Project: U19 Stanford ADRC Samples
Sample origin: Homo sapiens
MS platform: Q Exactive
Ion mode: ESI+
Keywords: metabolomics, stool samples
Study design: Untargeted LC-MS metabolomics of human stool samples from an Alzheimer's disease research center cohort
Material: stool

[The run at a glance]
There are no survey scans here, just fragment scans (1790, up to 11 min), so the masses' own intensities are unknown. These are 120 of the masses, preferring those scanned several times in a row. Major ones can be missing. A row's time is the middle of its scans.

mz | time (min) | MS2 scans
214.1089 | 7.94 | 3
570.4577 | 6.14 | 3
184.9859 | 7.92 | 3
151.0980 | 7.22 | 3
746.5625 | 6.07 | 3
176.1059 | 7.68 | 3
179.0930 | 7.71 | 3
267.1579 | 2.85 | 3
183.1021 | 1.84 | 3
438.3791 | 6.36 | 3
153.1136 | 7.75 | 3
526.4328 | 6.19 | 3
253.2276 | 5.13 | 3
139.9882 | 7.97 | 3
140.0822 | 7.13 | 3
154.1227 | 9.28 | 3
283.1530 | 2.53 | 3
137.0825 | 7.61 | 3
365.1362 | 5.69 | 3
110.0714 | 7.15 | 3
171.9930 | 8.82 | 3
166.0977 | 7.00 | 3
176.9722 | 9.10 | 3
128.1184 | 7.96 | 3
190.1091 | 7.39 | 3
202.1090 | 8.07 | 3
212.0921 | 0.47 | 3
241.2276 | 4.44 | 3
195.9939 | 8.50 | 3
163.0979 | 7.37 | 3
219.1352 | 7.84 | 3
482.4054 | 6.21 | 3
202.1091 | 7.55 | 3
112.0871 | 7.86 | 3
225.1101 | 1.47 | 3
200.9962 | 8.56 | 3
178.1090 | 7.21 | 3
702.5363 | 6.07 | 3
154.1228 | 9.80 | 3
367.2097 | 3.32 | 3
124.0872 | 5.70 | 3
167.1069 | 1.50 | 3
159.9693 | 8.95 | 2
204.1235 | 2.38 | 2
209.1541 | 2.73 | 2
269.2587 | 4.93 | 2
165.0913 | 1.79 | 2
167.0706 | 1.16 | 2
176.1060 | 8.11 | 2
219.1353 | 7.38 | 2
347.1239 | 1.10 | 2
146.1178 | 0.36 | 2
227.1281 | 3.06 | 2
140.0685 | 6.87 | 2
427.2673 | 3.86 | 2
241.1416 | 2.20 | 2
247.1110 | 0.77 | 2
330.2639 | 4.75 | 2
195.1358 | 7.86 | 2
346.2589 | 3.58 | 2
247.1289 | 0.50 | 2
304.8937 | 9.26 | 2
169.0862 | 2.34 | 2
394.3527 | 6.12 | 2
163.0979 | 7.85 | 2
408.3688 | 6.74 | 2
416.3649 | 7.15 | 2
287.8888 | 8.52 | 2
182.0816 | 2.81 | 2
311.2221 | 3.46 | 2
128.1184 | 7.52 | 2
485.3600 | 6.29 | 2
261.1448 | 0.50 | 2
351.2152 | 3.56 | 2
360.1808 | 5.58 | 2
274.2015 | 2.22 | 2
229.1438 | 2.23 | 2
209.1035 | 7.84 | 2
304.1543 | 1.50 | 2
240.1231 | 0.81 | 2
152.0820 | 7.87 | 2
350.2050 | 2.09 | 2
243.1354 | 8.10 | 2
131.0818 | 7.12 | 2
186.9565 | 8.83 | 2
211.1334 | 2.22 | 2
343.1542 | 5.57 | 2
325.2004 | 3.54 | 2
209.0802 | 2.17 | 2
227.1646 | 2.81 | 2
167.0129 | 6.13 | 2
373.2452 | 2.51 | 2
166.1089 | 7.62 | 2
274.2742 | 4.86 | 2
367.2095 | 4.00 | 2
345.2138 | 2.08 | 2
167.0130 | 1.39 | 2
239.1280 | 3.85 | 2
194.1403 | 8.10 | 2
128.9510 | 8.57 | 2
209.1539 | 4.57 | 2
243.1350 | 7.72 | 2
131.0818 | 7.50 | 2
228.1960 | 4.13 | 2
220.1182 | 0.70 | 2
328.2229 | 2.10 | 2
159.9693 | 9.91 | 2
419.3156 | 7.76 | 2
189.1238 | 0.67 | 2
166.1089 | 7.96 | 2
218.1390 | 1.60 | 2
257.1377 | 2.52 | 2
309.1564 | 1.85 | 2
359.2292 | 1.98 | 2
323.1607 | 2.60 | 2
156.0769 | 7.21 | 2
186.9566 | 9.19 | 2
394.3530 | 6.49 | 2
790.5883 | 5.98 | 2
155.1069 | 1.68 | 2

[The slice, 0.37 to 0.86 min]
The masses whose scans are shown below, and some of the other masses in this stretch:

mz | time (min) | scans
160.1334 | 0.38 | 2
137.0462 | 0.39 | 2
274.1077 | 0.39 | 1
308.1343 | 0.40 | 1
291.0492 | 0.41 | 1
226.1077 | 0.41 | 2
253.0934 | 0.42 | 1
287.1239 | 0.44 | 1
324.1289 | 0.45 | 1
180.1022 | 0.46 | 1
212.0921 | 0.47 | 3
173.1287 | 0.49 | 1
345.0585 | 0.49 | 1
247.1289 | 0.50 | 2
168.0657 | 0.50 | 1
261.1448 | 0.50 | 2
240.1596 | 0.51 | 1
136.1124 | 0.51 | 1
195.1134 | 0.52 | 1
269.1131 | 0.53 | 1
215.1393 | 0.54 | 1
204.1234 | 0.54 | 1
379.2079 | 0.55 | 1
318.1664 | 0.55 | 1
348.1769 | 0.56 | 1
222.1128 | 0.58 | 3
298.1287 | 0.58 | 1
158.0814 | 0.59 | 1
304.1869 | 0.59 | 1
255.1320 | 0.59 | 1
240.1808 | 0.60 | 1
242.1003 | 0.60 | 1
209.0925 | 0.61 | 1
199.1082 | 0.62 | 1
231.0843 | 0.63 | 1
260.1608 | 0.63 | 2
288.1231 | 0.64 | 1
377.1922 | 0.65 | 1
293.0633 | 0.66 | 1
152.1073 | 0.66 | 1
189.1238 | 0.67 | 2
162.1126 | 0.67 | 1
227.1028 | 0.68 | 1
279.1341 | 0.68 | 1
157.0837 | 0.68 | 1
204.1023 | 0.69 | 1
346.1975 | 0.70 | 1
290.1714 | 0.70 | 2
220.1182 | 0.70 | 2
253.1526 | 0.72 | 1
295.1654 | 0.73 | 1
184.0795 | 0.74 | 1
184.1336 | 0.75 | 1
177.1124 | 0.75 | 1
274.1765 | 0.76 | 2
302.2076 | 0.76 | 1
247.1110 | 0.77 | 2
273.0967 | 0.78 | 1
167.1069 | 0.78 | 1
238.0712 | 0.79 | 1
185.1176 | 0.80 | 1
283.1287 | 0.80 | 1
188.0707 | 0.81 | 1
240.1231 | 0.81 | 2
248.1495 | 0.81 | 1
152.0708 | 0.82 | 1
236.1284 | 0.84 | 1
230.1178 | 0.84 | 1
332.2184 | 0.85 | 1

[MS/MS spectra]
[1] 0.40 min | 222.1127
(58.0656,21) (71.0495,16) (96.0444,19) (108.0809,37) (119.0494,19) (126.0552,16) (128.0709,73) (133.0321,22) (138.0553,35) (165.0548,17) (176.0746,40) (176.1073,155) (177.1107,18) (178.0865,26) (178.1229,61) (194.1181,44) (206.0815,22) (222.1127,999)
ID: Ion C12H16NO3+, likely [M+H]+ of C12H15NO3; structure open.
Peak assignments:
222.1127: precursor
206.0815: C11H12NO3+ (loss of CH4)
194.1181: C11H16NO2+ (loss of CO)
178.1229: C11H16NO+ (loss of CO2)
178.0865: C10H12NO2+ (loss of C2H4O)
176.1073: C11H14NO+ (loss of CH2O2)
165.0548: C9H9O3+ (loss of C3H7N)
138.0553: C7H8NO2+ (loss of C5H8O)
128.0709: C6H10NO2+ (loss of C6H6O)
126.0552: C6H8NO2+ (loss of C6H8O)
119.0494: C8H7O+
108.0809: C7H10N+
96.0444: C5H6NO+
71.0495: C4H7O+
58.0656: C3H8N+

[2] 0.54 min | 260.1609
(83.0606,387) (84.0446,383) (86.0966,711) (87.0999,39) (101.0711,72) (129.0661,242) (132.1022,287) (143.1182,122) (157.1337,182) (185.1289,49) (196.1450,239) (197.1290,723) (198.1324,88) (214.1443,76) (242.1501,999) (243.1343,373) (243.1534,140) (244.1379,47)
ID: Ion C11H22N3O4+, likely [M+H]+ of C11H21N3O4; structure open. Likely class: Carboxylic acids and derivatives.
Chance of each structure for C11H21N3O4 [M+H]+:
0.10 Gln-Ile, CCC(C)C(NC(=O)C(N)CCC(N)=O)C(=O)O
0.06 Gln-Leu, CC(C)CC(NC(=O)C(N)CCC(N)=O)C(=O)O
0.84 not listed
Peak assignments:
243.1343: C11H19N2O4+ (loss of NH3)
242.1501: C11H20N3O3+ (loss of H2O)
197.1290: C10H17N2O2+ (loss of CH5NO2)
196.1450: C10H18N3O+ (loss of CH2O2 + H2O)
185.1289: C9H17N2O2+ (loss of C2H5NO2)
157.1337: C8H17N2O+
143.1182: C7H15N2O+
132.1022: C6H14NO2+
129.0661: C5H9N2O2+
101.0711: C4H9N2O+
86.0966: C5H12N+
84.0446: C4H6NO+
83.0606: C4H7N2+

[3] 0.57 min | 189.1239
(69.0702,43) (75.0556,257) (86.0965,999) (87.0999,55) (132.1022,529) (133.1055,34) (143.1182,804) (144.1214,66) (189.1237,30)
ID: Ion C8H17N2O3+, likely [M+H]+ of C8H16N2O3; structure open. Likely class: Carboxylic acids and derivatives.
Chance of each structure for C8H16N2O3 [M+H]+:
0.15 Gly-Ile, CCC(C)C(NC(=O)CN)C(=O)O
0.12 Gly-Leu, CC(C)CC(NC(=O)CN)C(=O)O
0.73 not listed
Peak assignments:
189.1237: precursor
143.1182: C7H15N2O+ (loss of CH2O2)
132.1022: C6H14NO2+ (loss of C2H3NO)
86.0965: C5H12N+
75.0556: C2H7N2O+
69.0702: C5H9+

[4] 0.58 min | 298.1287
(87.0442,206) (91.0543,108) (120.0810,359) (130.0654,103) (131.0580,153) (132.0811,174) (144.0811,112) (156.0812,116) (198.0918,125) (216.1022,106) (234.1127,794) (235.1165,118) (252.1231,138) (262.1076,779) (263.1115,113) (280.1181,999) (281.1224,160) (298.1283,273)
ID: Level 3: related to the [M+H]+ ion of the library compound, O=CC(NC(Cc1ccccc1)C(=O)O)C(O)C(O)C(O)CO, with -CH2O (-30.0106 Da). So [M+H]+ of C14H19NO6. The formula is firmer than the structure.
Peak assignments:
298.1283: precursor
280.1181: C14H18NO5+ (loss of H2O)
262.1076: C14H16NO4+ (loss of 2 H2O)
252.1231: C13H18NO4+ (loss of CH2O2)
234.1127: C13H16NO3+ (loss of CH2O2 + H2O)
216.1022: C13H14NO2+
198.0918: C13H12NO+
156.0812: C11H10N+
144.0811: C10H10N+
132.0811: C9H10N+
130.0654: C9H8N+
120.0810: C8H10N+
91.0543: C7H7+
87.0442: C4H7O2+

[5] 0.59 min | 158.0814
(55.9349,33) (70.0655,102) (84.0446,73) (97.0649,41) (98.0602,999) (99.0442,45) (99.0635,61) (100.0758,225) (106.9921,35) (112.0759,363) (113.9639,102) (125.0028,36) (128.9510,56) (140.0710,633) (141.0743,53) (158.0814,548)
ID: Ion C7H12NO3+, likely [M+H]+ of C7H11NO3; structure open.
Chance of each structure for C7H11NO3 [M+H]+:
0.14 N-acetylproline, CC(=O)N1CCCC1C(=O)O
0.86 not listed
Peak assignments:
158.0814: precursor
140.0710: C7H10NO2+ (loss of H2O)
112.0759: C6H10NO+ (loss of CH2O2)
100.0758: C5H10NO+ (loss of C2H2O2)
99.0442: C5H7O2+ (loss of C2H5NO)
98.0602: C5H8NO+ (loss of C2H4O2)
97.0649: C6H9O+ (loss of CH3NO2)
84.0446: C4H6NO+ (loss of C3H6O2)
70.0655: C4H8N+ (loss of C3H4O3)

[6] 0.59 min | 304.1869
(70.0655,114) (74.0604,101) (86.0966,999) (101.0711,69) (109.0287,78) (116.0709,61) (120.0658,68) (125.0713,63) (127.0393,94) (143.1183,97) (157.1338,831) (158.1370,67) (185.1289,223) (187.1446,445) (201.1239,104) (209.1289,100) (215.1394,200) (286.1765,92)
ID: Ion C13H26N3O5+, likely [M+H]+ of C13H25N3O5; structure open. Likely class: Polypeptides.
Chance of each structure for C13H25N3O5 [M+H]+:
0.24 Ile-Ala-Thr, CCC(C)C(N)C(=O)NC(C)C(=O)NC(C(=O)O)C(C)O
0.06 Leu-Ala-Thr, CC(C)CC(N)C(=O)NC(C)C(=O)NC(C(=O)O)C(C)O
0.70 not listed
Peak assignments:
286.1765: C13H24N3O4+ (loss of H2O)
215.1394: C10H19N2O3+ (loss of C3H7NO2)
209.1289: C11H17N2O2+
201.1239: C9H17N2O3+
187.1446: C9H19N2O2+
185.1289: C9H17N2O2+
157.1338: C8H17N2O+
143.1183: C7H15N2O+
127.0393: C6H7O3+
125.0713: C6H9N2O+
120.0658: C4H10NO3+
116.0709: C5H10NO2+
109.0287: C6H5O2+
101.0711: C4H9N2O+
86.0966: C5H12N+
74.0604: C3H8NO+
70.0655: C4H8N+

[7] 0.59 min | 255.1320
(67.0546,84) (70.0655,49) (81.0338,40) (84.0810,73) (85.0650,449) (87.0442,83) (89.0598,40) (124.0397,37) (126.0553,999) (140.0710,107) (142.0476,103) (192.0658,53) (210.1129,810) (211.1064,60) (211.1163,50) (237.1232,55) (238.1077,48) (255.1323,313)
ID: Ion C10H20N2NaO4+, likely [M+Na]+ of C10H20N2O4; structure open. Likely class: Carboxylic acids and derivatives.
Peak assignments:
255.1323: precursor
211.1064: C8H16N2NaO3+ (loss of C2H4O)
142.0476: C4H9NNaO3+
140.0710: C7H10NO2+
126.0553: C6H8NO2+
89.0598: C4H9O2+
87.0442: C4H7O2+
85.0650: C5H9O+
84.0810: C5H10N+
70.0655: C4H8N+
67.0546: C5H7+

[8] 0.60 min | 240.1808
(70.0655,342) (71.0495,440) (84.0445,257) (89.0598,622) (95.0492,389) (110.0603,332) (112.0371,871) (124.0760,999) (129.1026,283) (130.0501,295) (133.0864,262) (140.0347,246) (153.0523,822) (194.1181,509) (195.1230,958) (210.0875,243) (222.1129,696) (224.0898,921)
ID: The ion is C10H26NO5+. This scan alone may not settle the call.

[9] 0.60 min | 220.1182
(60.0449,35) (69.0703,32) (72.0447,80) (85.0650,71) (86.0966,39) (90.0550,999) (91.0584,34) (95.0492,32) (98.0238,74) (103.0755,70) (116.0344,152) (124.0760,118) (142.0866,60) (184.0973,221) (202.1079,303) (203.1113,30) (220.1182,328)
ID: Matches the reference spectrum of pantothenic acid. Formula C9H17NO5, ion [M+H]+, structure CC(C)(CO)C(O)C(=O)NCCC(=O)O. Compound class: Organic oxygen compounds / Organooxygen compounds.
Peak assignments:
220.1182: precursor
202.1079: C9H16NO4+ (loss of H2O)
184.0973: C9H14NO3+ (loss of 2 H2O)
142.0866: C7H12NO2+ (loss of C2H6O3)
124.0760: C7H10NO+
116.0344: C4H6NO3+ (*C(=O)NCCC(=O)O)
103.0755: C5H11O2+ (*C(O)C(C)(C)CO)
98.0238: C4H4NO2+
95.0492: C6H7O+
90.0550: C3H8NO2+
86.0966: C5H12N+
85.0650: C5H9O+
72.0447: C3H6NO+
69.0703: C5H9+

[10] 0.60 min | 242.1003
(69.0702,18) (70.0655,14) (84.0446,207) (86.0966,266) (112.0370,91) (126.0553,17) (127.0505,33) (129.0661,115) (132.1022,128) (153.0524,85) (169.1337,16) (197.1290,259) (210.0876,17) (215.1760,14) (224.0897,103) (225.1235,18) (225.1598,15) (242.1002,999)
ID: Tentatively pantothenic acid, CC(C)(CO)C(O)C(=O)NCCC(=O)O (C9H17NO5, [M+Na]+).
Chance of each structure for C9H17NO5 [M+Na]+:
0.60 pantothenic acid, CC(C)(CO)C(O)C(=O)NCCC(=O)O
0.40 not listed
Peak assignments:
242.1002: precursor
224.0897: C9H15NNaO4+ (loss of H2O)
153.0524: C6H10NaO3+ (loss of C3H7NO2)
132.1022: C6H14NO2+
126.0553: C6H8NO2+
112.0370: C3H7NNaO2+
86.0966: C5H12N+
84.0446: C4H6NO+
70.0655: C4H8N+
69.0702: C5H9+

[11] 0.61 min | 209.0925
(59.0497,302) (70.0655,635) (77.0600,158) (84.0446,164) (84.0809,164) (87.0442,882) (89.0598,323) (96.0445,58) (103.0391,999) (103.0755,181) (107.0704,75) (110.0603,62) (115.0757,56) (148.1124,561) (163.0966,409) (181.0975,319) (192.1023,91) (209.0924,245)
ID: The ion is C10H13N2O3+.
Chance of each structure:
0.40 1,7-diazatricyclo[7.3.0.03,7]dodecane-2,6,8-trione, O=C1C2CCC(=O)N2C(=O)C2CCCN12 as [M+H]+
0.12 Cyclo(Pro-Glu), O=C(O)CCC1NC(=O)C2CCCN2C1=O as [M+H-H2O]+
0.03 1,7-diazatricyclo[7.3.0.03,7]dodecane-2,5,8-trione, O=C1CC2C(=O)N3CCCC3C(=O)N2C1 as [M+H]+ (in silico)
0.45 not listed
Peak assignments:
209.0924: precursor
181.0975: C9H13N2O2+ (loss of CO)
115.0757: C6H11O2+ (loss of C4H2N2O)
110.0603: C6H8NO+ (loss of C4H5NO2)
103.0391: C4H7O3+
96.0445: C5H6NO+
89.0598: C4H9O2+
87.0442: C4H7O2+
84.0809: C5H10N+
84.0446: C4H6NO+
77.0600: C3H9O2+
70.0655: C4H8N+
59.0497: C3H7O+

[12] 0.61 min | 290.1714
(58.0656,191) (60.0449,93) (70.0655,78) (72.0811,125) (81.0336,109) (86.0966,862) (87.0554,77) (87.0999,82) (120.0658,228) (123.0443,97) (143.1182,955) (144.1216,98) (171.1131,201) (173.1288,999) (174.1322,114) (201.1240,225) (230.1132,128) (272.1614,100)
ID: Ion C12H24N3O5+, likely [M+H]+ of C12H23N3O5; structure open. Likely class: Carboxylic acids and derivatives.
Chance of each structure for C12H23N3O5 [M+H]+:
0.08 Leu-Ser-Ala, CC(C)CC(N)C(=O)NC(CO)C(=O)NC(C)C(=O)O
0.07 Ser-Leu-Ala, CC(C)CC(NC(=O)C(N)CO)C(=O)NC(C)C(=O)O
0.06 Gly-Leu-Thr, CC(C)CC(NC(=O)CN)C(=O)NC(C(=O)O)C(C)O
0.79 not listed
Peak assignments:
272.1614: C12H22N3O4+ (loss of H2O)
230.1132: C9H16N3O4+ (loss of C3H8O)
201.1240: C9H17N2O3+ (loss of C3H7NO2)
173.1288: C8H17N2O2+
171.1131: C8H15N2O2+
143.1182: C7H15N2O+
123.0443: C7H7O2+
120.0658: C4H10NO3+
87.0554: C3H7N2O+
86.0966: C5H12N+
81.0336: C5H5O+
72.0811: C4H10N+
70.0655: C4H8N+
60.0449: C2H6NO+
58.0656: C3H8N+

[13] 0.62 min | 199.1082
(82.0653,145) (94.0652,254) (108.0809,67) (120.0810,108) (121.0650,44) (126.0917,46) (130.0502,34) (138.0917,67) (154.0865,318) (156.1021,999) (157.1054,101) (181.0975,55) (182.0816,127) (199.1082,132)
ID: Tentative composition C9H15N2O3+.
Peak assignments:
199.1082: precursor
182.0816: C9H12NO3+ (loss of NH3)
181.0975: C9H13N2O2+ (loss of H2O)
156.1021: C8H14NO2+ (loss of HNCO)
154.0865: C8H12NO2+ (loss of CH3NO)
138.0917: C8H12NO+ (loss of CH3NO2)
126.0917: C7H12NO+ (loss of C2H3NO2)
121.0650: C8H9O+ (loss of CH6N2O2)
120.0810: C8H10N+ (loss of CH5NO3)
108.0809: C7H10N+ (loss of C2H5NO3)
94.0652: C6H8N+
82.0653: C5H8N+

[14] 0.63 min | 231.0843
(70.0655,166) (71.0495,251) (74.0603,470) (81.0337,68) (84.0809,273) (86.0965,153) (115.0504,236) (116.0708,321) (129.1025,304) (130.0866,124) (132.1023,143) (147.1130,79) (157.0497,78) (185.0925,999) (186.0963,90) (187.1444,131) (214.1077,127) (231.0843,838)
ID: By mass alone: 157.0497 C7H9O4+, 115.0504 C4H7N2O2+, 84.0809 C5H10N+, 81.0337 C5H5O+, 74.0603 C3H8NO+, 71.0495 C4H7O+, 70.0655 C4H8N+.

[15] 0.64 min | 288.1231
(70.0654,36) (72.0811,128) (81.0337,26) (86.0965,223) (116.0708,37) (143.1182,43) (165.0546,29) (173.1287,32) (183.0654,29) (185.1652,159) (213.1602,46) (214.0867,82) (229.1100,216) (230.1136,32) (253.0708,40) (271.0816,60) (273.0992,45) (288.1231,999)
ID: Tentative composition C16H18NO4+.
Peak assignments:
288.1231: precursor
273.0992: C15H15NO4+•
229.1100: C14H15NO2+•
214.0867: C13H12NO2+ (loss of C3H6O2)
183.0654: C9H11O4+
165.0546: C9H9O3+
116.0708: C5H10NO2+
86.0965: C5H12N+
81.0337: C5H5O+
72.0811: C4H10N+
70.0654: C4H8N+

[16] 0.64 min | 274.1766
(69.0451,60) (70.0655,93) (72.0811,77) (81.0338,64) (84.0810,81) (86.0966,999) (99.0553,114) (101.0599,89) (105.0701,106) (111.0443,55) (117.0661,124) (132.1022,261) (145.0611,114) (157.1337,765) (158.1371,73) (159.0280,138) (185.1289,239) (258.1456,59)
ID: Ion C12H24N3O4+, likely [M+H]+ of C12H23N3O4; structure open.
Chance of each structure for C12H23N3O4 [M+H]+:
0.17 Ala-Leu-Ala, CC(C)CC(NC(=O)C(C)N)C(=O)NC(C)C(=O)O
0.10 Ala-Ile-Ala, CCC(C)C(NC(=O)C(C)N)C(=O)NC(C)C(=O)O
0.07 Ala-Ala-Ile, CCC(C)C(NC(=O)C(C)NC(=O)C(C)N)C(=O)O
0.04 Leu-Ala-Ala, CC(C)CC(N)C(=O)NC(C)C(=O)NC(C)C(=O)O
0.62 not listed
Peak assignments:
258.1456: C11H20N3O4+ (loss of CH4)
185.1289: C9H17N2O2+ (loss of C3H7NO2)
157.1337: C8H17N2O+
145.0611: C5H9N2O3+
132.1022: C6H14NO2+
117.0661: C4H9N2O2+
111.0443: C6H7O2+
105.0701: C8H9+
101.0599: C5H9O2+
99.0553: C4H7N2O+
86.0966: C5H12N+
84.0810: C5H10N+
81.0338: C5H5O+
72.0811: C4H10N+
70.0655: C4H8N+
69.0451: C3H5N2+

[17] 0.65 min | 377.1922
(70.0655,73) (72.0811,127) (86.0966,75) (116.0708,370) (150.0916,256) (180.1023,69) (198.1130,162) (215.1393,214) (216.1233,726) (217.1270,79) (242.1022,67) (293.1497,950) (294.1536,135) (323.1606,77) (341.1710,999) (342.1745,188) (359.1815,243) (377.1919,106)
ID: Ion C16H29N2O8+, likely [M+H]+ of C16H28N2O8; structure open. Likely class: Carboxylic acids and derivatives.
Chance of each structure for C16H28N2O8 [M+H]+:
0.09 CC(C)C(NCC(=O)C(O)C(O)C(O)CO)C(=O)N1CCCC1C(=O)O (in silico)
0.05 CC(C)C(NCC1(O)OC(CO)C(O)C1O)C(=O)N1CCCC1C(=O)O (in silico)
0.86 not listed
Peak assignments:
377.1919: precursor
359.1815: C16H27N2O7+ (loss of H2O)
341.1710: C16H25N2O6+ (loss of 2 H2O)
323.1606: C16H23N2O5+ (loss of 3 H2O)
293.1497: C15H21N2O4+
242.1022: C11H16NO5+
216.1233: C10H18NO4+
215.1393: C10H19N2O3+
198.1130: C10H16NO3+
180.1023: C10H14NO2+
150.0916: C9H12NO+
116.0708: C5H10NO2+
86.0966: C5H12N+
72.0811: C4H10N+
70.0655: C4H8N+

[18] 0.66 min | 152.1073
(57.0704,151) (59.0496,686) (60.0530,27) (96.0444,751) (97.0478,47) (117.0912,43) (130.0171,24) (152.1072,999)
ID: The ion is C9H14NO+.
Peak assignments:
152.1072: precursor
96.0444: C5H6NO+ (loss of C4H8)
59.0496: C3H7O+ (loss of C6H7N)
57.0704: C4H9+ (loss of C5H5NO)

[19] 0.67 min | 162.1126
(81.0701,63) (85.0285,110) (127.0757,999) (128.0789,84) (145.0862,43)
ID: The ion is C7H16NO3+.
Peak assignments:
145.0862: C7H13O3+ (loss of NH3)
127.0757: C7H11O2+ (loss of H2O + NH3)
85.0285: C4H5O2+
81.0701: C6H9+

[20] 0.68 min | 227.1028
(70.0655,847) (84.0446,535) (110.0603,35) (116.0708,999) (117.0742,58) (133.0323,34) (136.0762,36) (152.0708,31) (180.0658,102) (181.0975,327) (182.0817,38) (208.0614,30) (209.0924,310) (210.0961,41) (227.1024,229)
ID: Neutral formula C10H14N2O4 ([M+H]+); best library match PyroGlu-Pro, SMILES N1C(=O)CCC1C(=O)N1CCCC1C(=O)O. Isomers are not excluded. Class: Organic acids and derivatives / Carboxylic acids and derivatives.
Peak assignments:
227.1024: precursor
209.0924: C10H13N2O3+ (loss of H2O)
182.0817: C9H12NO3+ (loss of CH3NO)
181.0975: C9H13N2O2+ (loss of CH2O2)
180.0658: C9H10NO3+ (loss of CH5NO)
136.0762: C8H10NO+ (loss of C2H5NO3)
116.0708: C5H10NO2+
110.0603: C6H8NO+
84.0446: C4H6NO+ (*C1CCC(=O)N1)
70.0655: C4H8N+ pyrrolinium (proline/pyrrolidine immonium)

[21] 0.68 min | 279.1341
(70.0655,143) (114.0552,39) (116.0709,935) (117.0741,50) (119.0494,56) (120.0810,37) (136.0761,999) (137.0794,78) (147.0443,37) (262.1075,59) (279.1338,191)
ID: C14H18N2O4, seen as [M+H]+. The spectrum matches tyrosyl-proline, NC(Cc1ccc(O)cc1)C(=O)N1CCCC1C(=O)O (MSI level 2). Stereochemistry is not determined. Class: Organic acids and derivatives > Carboxylic acids and derivatives.
Peak assignments:
279.1338: precursor
262.1075: C14H16NO4+ (loss of NH3)
147.0443: C9H7O2+
136.0761: C8H10NO+ tyrosine immonium
120.0810: C8H10N+ phenylalanine immonium
119.0494: C8H7O+
116.0709: C5H10NO2+ (*N1CCCC1C(=O)O)
114.0552: C5H8NO2+ (*N1CCCC1C(=O)O)
70.0655: C4H8N+ pyrrolinium (proline/pyrrolidine immonium)

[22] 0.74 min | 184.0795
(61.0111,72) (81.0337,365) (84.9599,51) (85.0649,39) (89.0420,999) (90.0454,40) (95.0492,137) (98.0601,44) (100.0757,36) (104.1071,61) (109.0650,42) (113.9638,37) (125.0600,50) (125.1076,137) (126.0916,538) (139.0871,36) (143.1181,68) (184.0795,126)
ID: Ion C9H14NOS+, likely [M+H]+ of C9H13NOS; structure open.
Peak assignments:
184.0795: precursor
126.0916: C7H12NO+ (loss of C2H2S)
109.0650: C7H9O+ (loss of C2H5NS)
98.0601: C5H8NO+ (loss of C4H6S)
95.0492: C6H7O+ (loss of C3H7NS)
89.0420: C4H9S+ (loss of C5H5NO)
81.0337: C5H5O+
61.0111: C2H5S+

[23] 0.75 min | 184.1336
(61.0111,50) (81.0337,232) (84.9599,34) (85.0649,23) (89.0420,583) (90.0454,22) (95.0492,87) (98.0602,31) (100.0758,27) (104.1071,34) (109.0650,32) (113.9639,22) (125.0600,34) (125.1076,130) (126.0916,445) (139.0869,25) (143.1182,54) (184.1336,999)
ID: Tentative composition C10H18NO2+.
Peak assignments:
184.1336: precursor
126.0916: C7H12NO+ (loss of C3H6O)
125.0600: C7H9O2+ (loss of C3H9N)
109.0650: C7H9O+ (loss of C3H9NO)
104.1071: C5H14NO+ (loss of C5H4O)
100.0758: C5H10NO+ (loss of C5H8O)
98.0602: C5H8NO+ (loss of C5H10O)
95.0492: C6H7O+ (loss of C4H11NO)
81.0337: C5H5O+

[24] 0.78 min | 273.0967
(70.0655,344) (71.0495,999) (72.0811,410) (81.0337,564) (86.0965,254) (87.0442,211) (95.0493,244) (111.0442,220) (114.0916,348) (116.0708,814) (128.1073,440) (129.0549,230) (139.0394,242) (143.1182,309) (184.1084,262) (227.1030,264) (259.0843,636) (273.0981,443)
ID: Tentative composition C11H14N4NaO3+. This ion alone may not settle the call.
Peak assignments:
273.0981: precursor
139.0394: C7H7O3+
129.0549: C6H9O3+
116.0708: C5H10NO2+
114.0916: C6H12NO+
111.0442: C6H7O2+
95.0493: C6H7O+
87.0442: C4H7O2+
86.0965: C5H12N+
81.0337: C5H5O+
72.0811: C4H10N+
71.0495: C4H7O+
70.0655: C4H8N+

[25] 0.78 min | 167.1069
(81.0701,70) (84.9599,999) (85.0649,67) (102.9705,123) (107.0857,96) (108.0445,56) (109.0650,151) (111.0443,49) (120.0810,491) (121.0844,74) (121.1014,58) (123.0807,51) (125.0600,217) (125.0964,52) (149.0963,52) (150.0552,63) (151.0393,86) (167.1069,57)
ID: Losses from the precursor: C3H6 to 125.0600. By mass alone: 149.0963 C10H13O+, 125.0964 C8H13O+, 125.0600 C7H9O2+, 123.0807 C8H11O+, 121.1014 C9H13+, 120.0810 C8H10N+, 109.0650 C7H9O+, 108.0445 C6H6NO+, 107.0857 C8H11+, 85.0649 C5H9O+, 81.0701 C6H9+.

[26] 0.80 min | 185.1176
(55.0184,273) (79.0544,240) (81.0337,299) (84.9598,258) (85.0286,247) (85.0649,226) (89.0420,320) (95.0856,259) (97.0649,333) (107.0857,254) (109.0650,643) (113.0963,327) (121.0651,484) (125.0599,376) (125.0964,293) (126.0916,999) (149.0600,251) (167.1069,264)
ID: Losses from the precursor: H2O to 167.1069, C2H4O2 to 125.0964. By mass alone: 126.0916 C7H12NO+, 125.0964 C8H13O+, 125.0599 C7H9O2+, 113.0963 C7H13O+, 109.0650 C7H9O+, 107.0857 C8H11+, 97.0649 C6H9O+, 95.0856 C7H11+, 85.0649 C5H9O+, 85.0286 C4H5O2+, 81.0337 C5H5O+, 79.0544 C6H7+, 55.0184 C3H3O+.

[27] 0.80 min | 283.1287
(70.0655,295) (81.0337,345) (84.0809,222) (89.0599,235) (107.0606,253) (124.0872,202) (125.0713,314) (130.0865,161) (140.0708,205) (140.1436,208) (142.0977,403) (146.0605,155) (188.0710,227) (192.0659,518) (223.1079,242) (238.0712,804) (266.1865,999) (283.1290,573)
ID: Tentative composition C13H19N2O5+. This scan alone may not settle the call.
Peak assignments:
283.1290: precursor
238.0712: C11H12NO5+ (loss of C2H7N)
223.1079: C11H15N2O3+ (loss of C2H4O2)
192.0659: C10H10NO3+ (loss of C3H9NO2)
188.0710: C11H10NO2+
146.0605: C9H8NO+
140.0708: C7H10NO2+
130.0865: C6H12NO2+
125.0713: C6H9N2O+
107.0606: C6H7N2+
89.0599: C4H9O2+
84.0809: C5H10N+
81.0337: C5H5O+
70.0655: C4H8N+

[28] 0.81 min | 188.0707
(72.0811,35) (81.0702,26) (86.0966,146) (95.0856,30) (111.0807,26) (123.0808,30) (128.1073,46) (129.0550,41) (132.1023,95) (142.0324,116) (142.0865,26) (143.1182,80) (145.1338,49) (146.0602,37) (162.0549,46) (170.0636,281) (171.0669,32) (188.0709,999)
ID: Tentative composition C11H10NO2+.

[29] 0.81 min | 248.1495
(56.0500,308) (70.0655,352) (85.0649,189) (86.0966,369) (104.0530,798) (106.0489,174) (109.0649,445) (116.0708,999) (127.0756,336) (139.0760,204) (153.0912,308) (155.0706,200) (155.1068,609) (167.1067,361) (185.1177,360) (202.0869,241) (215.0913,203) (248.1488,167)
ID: Tentative composition C11H22NO5+.
Peak assignments:
248.1488: precursor
185.1177: C10H17O3+ (loss of CH5NO2)
167.1067: C10H15O2+
155.1068: C9H15O2+ (loss of C2H7NO3)
155.0706: C8H11O3+
153.0912: C9H13O2+
139.0760: C8H11O2+
127.0756: C7H11O2+
116.0708: C5H10NO2+
109.0649: C7H9O+
86.0966: C5H12N+
85.0649: C5H9O+
70.0655: C4H8N+
56.0500: C3H6N+

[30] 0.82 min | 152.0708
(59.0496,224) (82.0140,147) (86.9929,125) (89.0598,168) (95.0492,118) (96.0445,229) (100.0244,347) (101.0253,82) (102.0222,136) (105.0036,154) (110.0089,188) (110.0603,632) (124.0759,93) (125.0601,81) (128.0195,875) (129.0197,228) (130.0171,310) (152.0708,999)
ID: The ion is C8H10NO2+.

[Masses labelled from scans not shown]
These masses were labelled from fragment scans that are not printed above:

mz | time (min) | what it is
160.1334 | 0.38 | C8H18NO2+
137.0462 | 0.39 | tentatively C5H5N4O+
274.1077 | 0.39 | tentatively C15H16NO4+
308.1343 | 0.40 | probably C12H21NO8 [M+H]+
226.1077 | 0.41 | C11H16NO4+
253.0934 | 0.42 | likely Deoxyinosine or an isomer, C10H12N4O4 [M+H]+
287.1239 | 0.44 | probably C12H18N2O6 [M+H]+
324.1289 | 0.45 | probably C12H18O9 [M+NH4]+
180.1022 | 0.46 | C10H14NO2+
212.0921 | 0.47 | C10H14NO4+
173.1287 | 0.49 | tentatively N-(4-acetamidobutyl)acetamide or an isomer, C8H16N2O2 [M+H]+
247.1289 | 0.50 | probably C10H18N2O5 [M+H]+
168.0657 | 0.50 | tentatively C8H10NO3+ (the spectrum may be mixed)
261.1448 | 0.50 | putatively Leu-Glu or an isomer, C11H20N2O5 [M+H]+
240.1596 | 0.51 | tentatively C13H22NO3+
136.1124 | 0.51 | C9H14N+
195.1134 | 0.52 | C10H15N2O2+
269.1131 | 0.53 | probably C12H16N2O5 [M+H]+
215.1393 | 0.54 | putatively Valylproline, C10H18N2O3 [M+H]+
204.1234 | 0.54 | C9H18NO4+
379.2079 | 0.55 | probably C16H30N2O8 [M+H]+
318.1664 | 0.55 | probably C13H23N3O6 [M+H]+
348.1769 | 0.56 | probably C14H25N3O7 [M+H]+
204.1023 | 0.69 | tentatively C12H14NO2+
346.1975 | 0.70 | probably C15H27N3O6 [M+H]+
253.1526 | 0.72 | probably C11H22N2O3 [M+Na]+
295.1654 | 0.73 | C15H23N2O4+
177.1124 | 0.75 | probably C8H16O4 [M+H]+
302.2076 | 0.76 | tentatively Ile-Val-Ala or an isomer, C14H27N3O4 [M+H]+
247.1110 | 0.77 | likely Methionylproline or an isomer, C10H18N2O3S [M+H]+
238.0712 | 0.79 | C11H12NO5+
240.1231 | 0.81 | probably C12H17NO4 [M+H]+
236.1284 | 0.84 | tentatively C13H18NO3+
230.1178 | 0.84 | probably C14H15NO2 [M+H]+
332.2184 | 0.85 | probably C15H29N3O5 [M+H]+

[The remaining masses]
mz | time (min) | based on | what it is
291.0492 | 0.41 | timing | probably [M+K]+ of the molecule that gives 253.0934 (likely Deoxyinosine or an isomer)
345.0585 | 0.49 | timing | probably [M+K]+ of the molecule that gives 324.1289 (C12H18O9)
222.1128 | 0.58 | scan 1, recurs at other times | probably C12H15NO3 [M+H]+ (perhaps background, or a peak's tail)
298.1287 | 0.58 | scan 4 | probably C14H19NO6 [M+H]+
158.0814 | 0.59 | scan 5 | probably C7H11NO3 [M+H]+
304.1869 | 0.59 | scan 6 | probably C13H25N3O5 [M+H]+
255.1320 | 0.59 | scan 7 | probably C10H20N2O4 [M+Na]+
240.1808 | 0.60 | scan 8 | probably C10H26NO5+
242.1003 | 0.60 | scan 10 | tentatively pantothenic acid, C9H17NO5 [M+Na]+
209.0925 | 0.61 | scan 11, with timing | probably [M+H-H2O]+ of the molecule that gives 227.1028 (putatively PyroGlu-Pro)
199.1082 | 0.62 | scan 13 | tentatively C9H15N2O3+
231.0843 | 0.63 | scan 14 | unknown
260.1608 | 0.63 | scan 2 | probably C11H21N3O4 [M+H]+
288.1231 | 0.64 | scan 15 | tentatively C16H18NO4+
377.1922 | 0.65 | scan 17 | probably C16H28N2O8 [M+H]+
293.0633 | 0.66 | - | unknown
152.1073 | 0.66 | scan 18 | C9H14NO+
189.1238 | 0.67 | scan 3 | probably C8H16N2O3 [M+H]+
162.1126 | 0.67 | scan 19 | C7H16NO3+
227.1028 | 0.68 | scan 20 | putatively PyroGlu-Pro, C10H14N2O4 [M+H]+
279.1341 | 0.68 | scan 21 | putatively tyrosyl-proline, C14H18N2O4 [M+H]+
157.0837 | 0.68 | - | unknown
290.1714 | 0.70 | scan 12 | probably C12H23N3O5 [M+H]+
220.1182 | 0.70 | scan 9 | putatively pantothenic acid, C9H17NO5 [M+H]+
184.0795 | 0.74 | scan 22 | probably C9H13NOS [M+H]+
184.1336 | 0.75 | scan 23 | tentatively C10H18NO2+
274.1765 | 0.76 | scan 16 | probably C12H23N3O4 [M+H]+
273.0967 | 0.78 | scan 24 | tentatively C11H14N4NaO3+
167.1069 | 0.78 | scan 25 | unknown
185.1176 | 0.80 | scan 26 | unknown
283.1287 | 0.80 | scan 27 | tentatively C13H19N2O5+
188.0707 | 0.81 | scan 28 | tentatively C11H10NO2+
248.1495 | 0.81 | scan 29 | tentatively C11H22NO5+
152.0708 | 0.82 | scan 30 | probably C8H10NO2+

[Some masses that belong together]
- At 0.42 min, 2 masses probably come from one molecule, likely Deoxyinosine or an isomer (C10H12N4O4): 253.0934 [M+H]+ and 291.0492 [M+K]+.
- At 0.45 min, 2 masses probably come from one molecule, C12H18O9: 324.1289 [M+NH4]+ and 345.0585 [M+K]+.
- At 0.68 min, 2 masses probably come from one molecule, putatively PyroGlu-Pro (C10H14N2O4): 227.1028 [M+H]+ and 209.0925 [M+H-H2O]+.